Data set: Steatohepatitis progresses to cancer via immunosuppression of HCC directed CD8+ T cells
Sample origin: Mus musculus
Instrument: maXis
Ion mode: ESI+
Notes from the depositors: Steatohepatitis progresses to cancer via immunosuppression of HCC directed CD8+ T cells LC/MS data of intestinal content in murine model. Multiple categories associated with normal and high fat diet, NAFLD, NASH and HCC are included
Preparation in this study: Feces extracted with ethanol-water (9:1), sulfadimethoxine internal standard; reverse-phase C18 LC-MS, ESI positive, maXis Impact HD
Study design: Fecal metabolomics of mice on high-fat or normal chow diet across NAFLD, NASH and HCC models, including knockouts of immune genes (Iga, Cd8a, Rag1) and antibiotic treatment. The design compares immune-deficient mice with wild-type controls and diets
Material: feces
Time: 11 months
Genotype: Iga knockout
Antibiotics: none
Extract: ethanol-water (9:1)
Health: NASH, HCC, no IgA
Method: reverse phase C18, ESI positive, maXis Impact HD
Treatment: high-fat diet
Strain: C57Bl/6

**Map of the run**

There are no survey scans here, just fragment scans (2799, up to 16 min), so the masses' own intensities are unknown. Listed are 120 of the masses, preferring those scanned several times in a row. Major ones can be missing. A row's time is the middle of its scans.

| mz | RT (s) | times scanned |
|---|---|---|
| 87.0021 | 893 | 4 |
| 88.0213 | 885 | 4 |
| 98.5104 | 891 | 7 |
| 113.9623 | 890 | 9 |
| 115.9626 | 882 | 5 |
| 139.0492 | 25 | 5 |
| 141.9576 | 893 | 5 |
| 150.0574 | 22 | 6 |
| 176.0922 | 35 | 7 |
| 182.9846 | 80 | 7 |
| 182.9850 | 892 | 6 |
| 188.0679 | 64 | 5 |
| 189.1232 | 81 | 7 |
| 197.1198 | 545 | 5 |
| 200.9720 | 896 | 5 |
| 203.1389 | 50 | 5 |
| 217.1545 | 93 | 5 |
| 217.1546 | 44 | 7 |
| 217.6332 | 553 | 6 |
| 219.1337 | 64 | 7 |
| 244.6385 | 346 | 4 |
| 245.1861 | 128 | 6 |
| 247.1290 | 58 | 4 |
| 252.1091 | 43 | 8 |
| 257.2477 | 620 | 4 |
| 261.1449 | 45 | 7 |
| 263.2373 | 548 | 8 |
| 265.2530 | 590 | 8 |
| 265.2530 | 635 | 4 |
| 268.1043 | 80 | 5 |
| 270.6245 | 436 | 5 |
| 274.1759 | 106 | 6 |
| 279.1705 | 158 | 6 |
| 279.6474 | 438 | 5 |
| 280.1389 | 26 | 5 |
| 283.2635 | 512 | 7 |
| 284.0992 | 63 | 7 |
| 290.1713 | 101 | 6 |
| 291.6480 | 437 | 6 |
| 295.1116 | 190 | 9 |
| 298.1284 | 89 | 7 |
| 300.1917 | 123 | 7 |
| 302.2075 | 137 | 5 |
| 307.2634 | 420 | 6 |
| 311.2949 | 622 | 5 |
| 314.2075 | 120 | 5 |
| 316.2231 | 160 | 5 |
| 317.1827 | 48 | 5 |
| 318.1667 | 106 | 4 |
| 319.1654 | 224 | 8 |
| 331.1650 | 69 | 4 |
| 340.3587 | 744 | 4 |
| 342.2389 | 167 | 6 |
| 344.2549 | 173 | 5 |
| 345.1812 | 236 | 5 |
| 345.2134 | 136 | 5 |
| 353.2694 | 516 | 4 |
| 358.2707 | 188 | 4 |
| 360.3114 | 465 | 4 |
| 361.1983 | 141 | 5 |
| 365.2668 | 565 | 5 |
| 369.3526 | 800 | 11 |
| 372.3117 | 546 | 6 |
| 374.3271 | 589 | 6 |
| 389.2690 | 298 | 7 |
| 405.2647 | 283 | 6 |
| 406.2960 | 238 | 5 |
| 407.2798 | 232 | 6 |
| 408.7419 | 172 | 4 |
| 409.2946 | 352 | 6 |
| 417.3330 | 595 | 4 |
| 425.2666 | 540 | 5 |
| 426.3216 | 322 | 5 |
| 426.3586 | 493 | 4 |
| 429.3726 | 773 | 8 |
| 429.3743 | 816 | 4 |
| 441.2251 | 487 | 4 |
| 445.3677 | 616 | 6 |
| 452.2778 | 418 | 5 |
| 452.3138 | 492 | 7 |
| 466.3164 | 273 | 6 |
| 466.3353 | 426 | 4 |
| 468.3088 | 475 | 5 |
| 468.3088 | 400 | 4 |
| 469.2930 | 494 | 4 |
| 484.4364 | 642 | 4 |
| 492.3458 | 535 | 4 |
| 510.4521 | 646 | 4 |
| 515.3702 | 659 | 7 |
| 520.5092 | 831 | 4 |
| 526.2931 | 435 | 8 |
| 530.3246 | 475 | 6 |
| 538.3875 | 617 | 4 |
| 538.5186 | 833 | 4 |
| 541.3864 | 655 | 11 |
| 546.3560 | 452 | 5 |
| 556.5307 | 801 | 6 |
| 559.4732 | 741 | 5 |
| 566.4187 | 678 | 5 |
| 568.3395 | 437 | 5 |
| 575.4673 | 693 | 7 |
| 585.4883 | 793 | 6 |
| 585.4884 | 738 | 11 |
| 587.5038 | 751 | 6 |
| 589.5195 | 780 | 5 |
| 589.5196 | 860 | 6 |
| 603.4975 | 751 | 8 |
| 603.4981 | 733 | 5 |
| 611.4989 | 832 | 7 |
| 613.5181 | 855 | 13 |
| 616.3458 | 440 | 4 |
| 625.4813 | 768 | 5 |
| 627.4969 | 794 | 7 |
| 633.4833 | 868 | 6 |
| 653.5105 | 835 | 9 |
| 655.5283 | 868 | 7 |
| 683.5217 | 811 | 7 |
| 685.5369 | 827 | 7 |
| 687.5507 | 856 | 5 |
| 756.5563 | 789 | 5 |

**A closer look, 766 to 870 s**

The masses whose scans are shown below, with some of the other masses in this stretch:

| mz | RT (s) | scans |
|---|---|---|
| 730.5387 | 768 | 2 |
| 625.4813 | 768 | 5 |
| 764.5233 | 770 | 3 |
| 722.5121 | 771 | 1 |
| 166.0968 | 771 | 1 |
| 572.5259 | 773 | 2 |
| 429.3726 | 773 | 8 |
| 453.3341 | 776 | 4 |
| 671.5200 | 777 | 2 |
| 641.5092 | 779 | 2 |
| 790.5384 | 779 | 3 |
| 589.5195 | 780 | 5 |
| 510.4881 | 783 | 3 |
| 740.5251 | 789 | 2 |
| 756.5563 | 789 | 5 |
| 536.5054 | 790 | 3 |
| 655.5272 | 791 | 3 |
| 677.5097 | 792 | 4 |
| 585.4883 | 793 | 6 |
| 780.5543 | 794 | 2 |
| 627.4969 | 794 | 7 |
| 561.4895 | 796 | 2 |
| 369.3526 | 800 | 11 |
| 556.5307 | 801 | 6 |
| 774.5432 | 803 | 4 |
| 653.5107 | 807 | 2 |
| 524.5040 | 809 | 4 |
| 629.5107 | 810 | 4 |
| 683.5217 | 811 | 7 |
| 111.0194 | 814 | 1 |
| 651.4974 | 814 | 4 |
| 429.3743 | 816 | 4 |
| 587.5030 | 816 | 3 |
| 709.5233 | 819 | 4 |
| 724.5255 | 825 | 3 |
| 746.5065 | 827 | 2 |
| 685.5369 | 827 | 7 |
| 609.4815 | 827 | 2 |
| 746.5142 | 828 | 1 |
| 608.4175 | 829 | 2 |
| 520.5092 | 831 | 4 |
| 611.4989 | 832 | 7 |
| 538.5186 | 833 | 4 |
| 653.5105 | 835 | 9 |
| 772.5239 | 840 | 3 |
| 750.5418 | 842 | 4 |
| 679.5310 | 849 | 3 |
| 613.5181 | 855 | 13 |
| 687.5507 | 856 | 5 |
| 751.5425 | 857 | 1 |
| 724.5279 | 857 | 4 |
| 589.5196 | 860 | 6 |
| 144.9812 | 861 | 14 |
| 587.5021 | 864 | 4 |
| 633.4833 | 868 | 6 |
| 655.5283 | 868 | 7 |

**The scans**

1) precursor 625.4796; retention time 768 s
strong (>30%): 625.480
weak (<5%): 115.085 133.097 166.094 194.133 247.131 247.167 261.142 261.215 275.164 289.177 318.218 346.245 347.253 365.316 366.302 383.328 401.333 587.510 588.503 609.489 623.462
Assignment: The ion is C38H66NaO5+. This ion alone may not settle the call.

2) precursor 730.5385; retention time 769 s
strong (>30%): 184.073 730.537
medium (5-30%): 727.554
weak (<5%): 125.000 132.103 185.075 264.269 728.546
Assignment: PC 32:2, C40H76NO8P, [M+H]+; phosphatidylcholine by its class-specific fragments.

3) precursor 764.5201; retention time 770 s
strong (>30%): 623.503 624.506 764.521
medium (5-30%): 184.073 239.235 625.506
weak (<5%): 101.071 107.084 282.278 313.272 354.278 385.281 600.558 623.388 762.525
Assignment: Fragment formulas: 623.503 C41H67O4+, 239.235 C16H31O+, 184.073 C5H15NO4P+. The ion is C43H75NO8P+. Likely class: Glycerophospholipids.

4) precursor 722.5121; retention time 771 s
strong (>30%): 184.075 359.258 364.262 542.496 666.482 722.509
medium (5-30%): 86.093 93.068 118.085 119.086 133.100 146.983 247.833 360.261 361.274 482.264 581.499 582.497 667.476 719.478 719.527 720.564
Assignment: The ion is C41H73NO7P+. Likely class: Glycerophospholipids.

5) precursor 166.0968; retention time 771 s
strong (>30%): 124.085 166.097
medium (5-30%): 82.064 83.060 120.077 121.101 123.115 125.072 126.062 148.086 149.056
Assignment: Precursor loses H2O to 148.086, C2H2O to 124.085. Tentative composition C8H12N3O+. A better scan would help confirm this.

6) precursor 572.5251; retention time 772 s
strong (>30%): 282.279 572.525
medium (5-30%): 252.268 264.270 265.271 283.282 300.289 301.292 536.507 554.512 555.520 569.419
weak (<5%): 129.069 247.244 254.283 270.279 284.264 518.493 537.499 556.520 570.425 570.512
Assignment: Ion C34H70NO5+, likely [M+H]+ of C34H69NO5; structure open.

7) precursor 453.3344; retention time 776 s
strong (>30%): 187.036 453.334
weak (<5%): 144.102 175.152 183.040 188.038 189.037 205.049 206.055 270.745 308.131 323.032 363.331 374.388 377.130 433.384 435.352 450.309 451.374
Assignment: Tentative composition C30H45O3+. A better scan would help confirm this.

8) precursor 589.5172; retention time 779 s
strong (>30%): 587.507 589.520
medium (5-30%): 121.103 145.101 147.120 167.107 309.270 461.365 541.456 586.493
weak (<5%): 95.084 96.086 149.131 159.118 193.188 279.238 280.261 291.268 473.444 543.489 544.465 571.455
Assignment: Tentative composition C38H69O4+. A better scan would help confirm this.

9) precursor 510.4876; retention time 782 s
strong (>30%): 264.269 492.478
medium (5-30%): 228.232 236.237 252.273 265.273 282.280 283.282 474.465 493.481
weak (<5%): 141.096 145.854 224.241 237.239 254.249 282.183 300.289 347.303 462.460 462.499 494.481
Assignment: Fragment formulas: 492.478 C32H62NO2+, 264.269 C18H34N+, 236.237 C16H30N+. Lipid: Cer 18:1;O2/14:0 (C32H63NO3, [M+H]+).

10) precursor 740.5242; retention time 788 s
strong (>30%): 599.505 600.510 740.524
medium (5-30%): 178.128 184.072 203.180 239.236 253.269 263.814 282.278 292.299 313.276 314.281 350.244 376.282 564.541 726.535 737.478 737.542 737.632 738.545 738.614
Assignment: Assigned ions: 600.510 C35H71NO4P+, 292.299 C20H38N+, 184.072 C5H15NO4P+. The ion is C41H75NO8P+. Likely class: Glycerophospholipids.

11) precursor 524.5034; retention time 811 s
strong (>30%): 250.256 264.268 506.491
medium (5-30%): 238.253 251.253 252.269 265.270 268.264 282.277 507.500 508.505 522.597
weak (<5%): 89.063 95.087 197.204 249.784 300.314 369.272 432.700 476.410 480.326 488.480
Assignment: Lipid: Cer 18:1;O2/15:0 (C33H65NO3, [M+H]+).

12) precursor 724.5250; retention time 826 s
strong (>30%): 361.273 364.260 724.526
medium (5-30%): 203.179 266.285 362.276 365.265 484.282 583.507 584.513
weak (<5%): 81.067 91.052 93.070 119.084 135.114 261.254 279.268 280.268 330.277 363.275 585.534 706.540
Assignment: Assigned ions: 584.513 C35H71NO3P+, 583.507 C39H67O3+, 484.282 C25H43NO6P+, 364.260 C18H39NO4P+, 361.273 C23H37O3+, 203.179 C15H23+. Ion C41H75NO7P+, likely [M+H]+ of C41H74NO7P; structure open. Likely class: Glycerophospholipids.

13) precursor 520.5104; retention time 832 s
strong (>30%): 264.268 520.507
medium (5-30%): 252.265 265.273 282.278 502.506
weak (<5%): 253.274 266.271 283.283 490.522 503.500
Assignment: Tentative composition C34H66NO2+. This ion alone may not settle the call.

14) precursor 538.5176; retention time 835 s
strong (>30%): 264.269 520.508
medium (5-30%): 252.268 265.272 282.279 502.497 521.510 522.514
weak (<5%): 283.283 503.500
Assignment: The fragments point to ceramide: Cer 18:1;O2/16:0, C34H67NO3, [M+H]+.

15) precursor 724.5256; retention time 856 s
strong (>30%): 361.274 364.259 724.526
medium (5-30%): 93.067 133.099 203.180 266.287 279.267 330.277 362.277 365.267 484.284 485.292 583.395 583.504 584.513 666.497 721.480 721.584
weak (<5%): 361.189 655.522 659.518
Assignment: Ion C41H75NO7P+, likely [M+H]+ of C41H74NO7P; structure open. Likely class: Glycerophospholipids.

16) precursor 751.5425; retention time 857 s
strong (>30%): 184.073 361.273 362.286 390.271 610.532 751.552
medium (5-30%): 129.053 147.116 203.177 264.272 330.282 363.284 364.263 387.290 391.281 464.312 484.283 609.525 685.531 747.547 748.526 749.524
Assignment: Low-mass fragments fit 147.116 C11H15+. No confident formula. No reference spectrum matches.

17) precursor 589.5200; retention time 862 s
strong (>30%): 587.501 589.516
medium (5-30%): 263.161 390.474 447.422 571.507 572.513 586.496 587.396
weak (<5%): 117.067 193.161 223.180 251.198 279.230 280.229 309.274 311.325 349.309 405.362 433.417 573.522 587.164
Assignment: Precursor loses H2O to 571.507. Tentative composition C38H69O4+.

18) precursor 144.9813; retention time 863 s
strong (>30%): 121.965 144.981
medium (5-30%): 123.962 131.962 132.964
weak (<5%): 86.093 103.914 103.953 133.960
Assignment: Likely inorganic or metal-containing ion.

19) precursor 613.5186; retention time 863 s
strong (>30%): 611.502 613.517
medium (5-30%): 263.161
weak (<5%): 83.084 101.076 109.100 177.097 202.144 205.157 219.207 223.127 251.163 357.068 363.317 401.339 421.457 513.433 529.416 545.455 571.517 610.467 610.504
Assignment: Tentative composition C40H69O4+.

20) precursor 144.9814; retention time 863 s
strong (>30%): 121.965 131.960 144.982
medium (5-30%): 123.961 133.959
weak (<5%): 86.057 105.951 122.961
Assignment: Likely inorganic or metal-containing ion.

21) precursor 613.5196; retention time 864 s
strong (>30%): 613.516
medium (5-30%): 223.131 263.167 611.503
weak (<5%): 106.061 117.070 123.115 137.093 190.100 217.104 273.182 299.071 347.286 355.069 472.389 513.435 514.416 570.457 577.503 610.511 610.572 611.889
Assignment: Tentative composition C40H69O4+.

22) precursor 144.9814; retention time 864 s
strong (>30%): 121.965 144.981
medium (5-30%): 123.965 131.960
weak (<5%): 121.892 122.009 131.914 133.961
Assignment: Likely inorganic or metal-containing ion.

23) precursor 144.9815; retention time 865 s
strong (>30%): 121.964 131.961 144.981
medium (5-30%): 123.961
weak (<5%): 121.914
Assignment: Likely inorganic or metal-containing ion.

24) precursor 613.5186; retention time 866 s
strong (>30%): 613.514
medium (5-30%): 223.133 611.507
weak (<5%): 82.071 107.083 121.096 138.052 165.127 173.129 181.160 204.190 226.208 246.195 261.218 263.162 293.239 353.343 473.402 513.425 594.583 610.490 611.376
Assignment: Tentative composition C40H69O4+. A better scan would help confirm this.

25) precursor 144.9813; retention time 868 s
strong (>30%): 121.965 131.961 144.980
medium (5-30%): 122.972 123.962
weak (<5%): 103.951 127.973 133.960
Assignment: Likely inorganic or metal-containing ion.

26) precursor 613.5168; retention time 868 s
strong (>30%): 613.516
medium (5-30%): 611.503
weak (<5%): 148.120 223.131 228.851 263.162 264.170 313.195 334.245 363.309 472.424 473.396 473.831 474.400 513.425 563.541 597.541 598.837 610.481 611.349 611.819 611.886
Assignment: Tentative composition C40H69O4+. A better scan would help confirm this.

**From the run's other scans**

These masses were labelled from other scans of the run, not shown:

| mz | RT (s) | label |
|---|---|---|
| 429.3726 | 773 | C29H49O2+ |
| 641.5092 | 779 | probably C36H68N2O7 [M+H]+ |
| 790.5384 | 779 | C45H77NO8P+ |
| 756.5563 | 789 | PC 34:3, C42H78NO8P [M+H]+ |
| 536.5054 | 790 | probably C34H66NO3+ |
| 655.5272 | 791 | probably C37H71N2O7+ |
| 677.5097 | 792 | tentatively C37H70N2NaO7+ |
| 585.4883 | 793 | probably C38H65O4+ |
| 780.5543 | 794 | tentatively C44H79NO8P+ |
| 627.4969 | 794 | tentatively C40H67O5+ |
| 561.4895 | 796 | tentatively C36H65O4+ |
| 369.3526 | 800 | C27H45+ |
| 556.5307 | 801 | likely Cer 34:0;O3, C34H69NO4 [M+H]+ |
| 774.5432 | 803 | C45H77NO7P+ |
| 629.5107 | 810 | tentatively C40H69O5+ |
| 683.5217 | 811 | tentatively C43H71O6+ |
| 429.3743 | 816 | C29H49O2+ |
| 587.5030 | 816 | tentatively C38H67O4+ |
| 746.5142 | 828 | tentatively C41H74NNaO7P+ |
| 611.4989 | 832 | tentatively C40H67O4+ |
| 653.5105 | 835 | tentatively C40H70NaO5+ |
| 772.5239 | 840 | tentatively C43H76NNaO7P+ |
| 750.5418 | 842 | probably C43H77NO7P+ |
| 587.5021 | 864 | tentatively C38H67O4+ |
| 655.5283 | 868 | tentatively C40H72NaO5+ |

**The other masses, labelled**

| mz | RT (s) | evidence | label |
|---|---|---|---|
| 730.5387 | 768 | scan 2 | PC 32:2, C40H76NO8P [M+H]+ |
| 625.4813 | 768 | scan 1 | probably C38H66NaO5+ |
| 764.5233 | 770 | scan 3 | C43H75NO8P+ |
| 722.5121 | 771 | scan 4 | C41H73NO7P+ |
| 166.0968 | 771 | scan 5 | tentatively C8H12N3O+ |
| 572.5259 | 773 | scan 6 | probably C34H69NO5 [M+H]+ |
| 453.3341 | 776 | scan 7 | tentatively C30H45O3+ |
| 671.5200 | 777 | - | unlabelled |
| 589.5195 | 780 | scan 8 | tentatively C38H69O4+ |
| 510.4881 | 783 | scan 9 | Cer 18:1;O2/14:0, C32H63NO3 [M+H]+ |
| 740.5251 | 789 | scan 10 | C41H75NO8P+ |
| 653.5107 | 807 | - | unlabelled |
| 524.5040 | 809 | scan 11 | Cer 18:1;O2/15:0, C33H65NO3 [M+H]+ |
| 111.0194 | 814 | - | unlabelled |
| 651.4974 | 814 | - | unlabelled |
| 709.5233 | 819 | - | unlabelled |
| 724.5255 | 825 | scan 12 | probably C41H74NO7P [M+H]+ |
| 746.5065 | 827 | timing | probably [M+Na]+ of the molecule that gives 724.5255 (C41H74NO7P) |
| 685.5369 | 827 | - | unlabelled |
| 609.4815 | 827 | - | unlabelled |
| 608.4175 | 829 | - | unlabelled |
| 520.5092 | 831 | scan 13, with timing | probably [M+H-H2O]+ of the molecule that gives 538.5186 (Cer 18:1;O2/16:0) |
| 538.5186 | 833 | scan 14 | Cer 18:1;O2/16:0, C34H67NO3 [M+H]+ |
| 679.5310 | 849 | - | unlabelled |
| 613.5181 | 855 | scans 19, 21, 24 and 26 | tentatively C40H69O4+ |
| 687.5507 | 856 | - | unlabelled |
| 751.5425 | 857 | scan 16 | unlabelled |
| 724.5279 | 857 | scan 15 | probably C41H74NO7P [M+H]+ |
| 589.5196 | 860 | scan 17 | tentatively C38H69O4+ |
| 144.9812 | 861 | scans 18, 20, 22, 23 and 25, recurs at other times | probably an inorganic or metal-containing ion (perhaps background, or a peak's tail) |
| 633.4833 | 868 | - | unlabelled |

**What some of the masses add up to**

- At 825 s, 2 masses probably come from one molecule, C41H74NO7P: 724.5255 [M+H]+ and 746.5065 [M+Na]+.
- At 833 s, 2 masses probably come from one molecule, Cer 18:1;O2/16:0 (C34H67NO3): 538.5186 [M+H]+ and 520.5092 [M+H-H2O]+.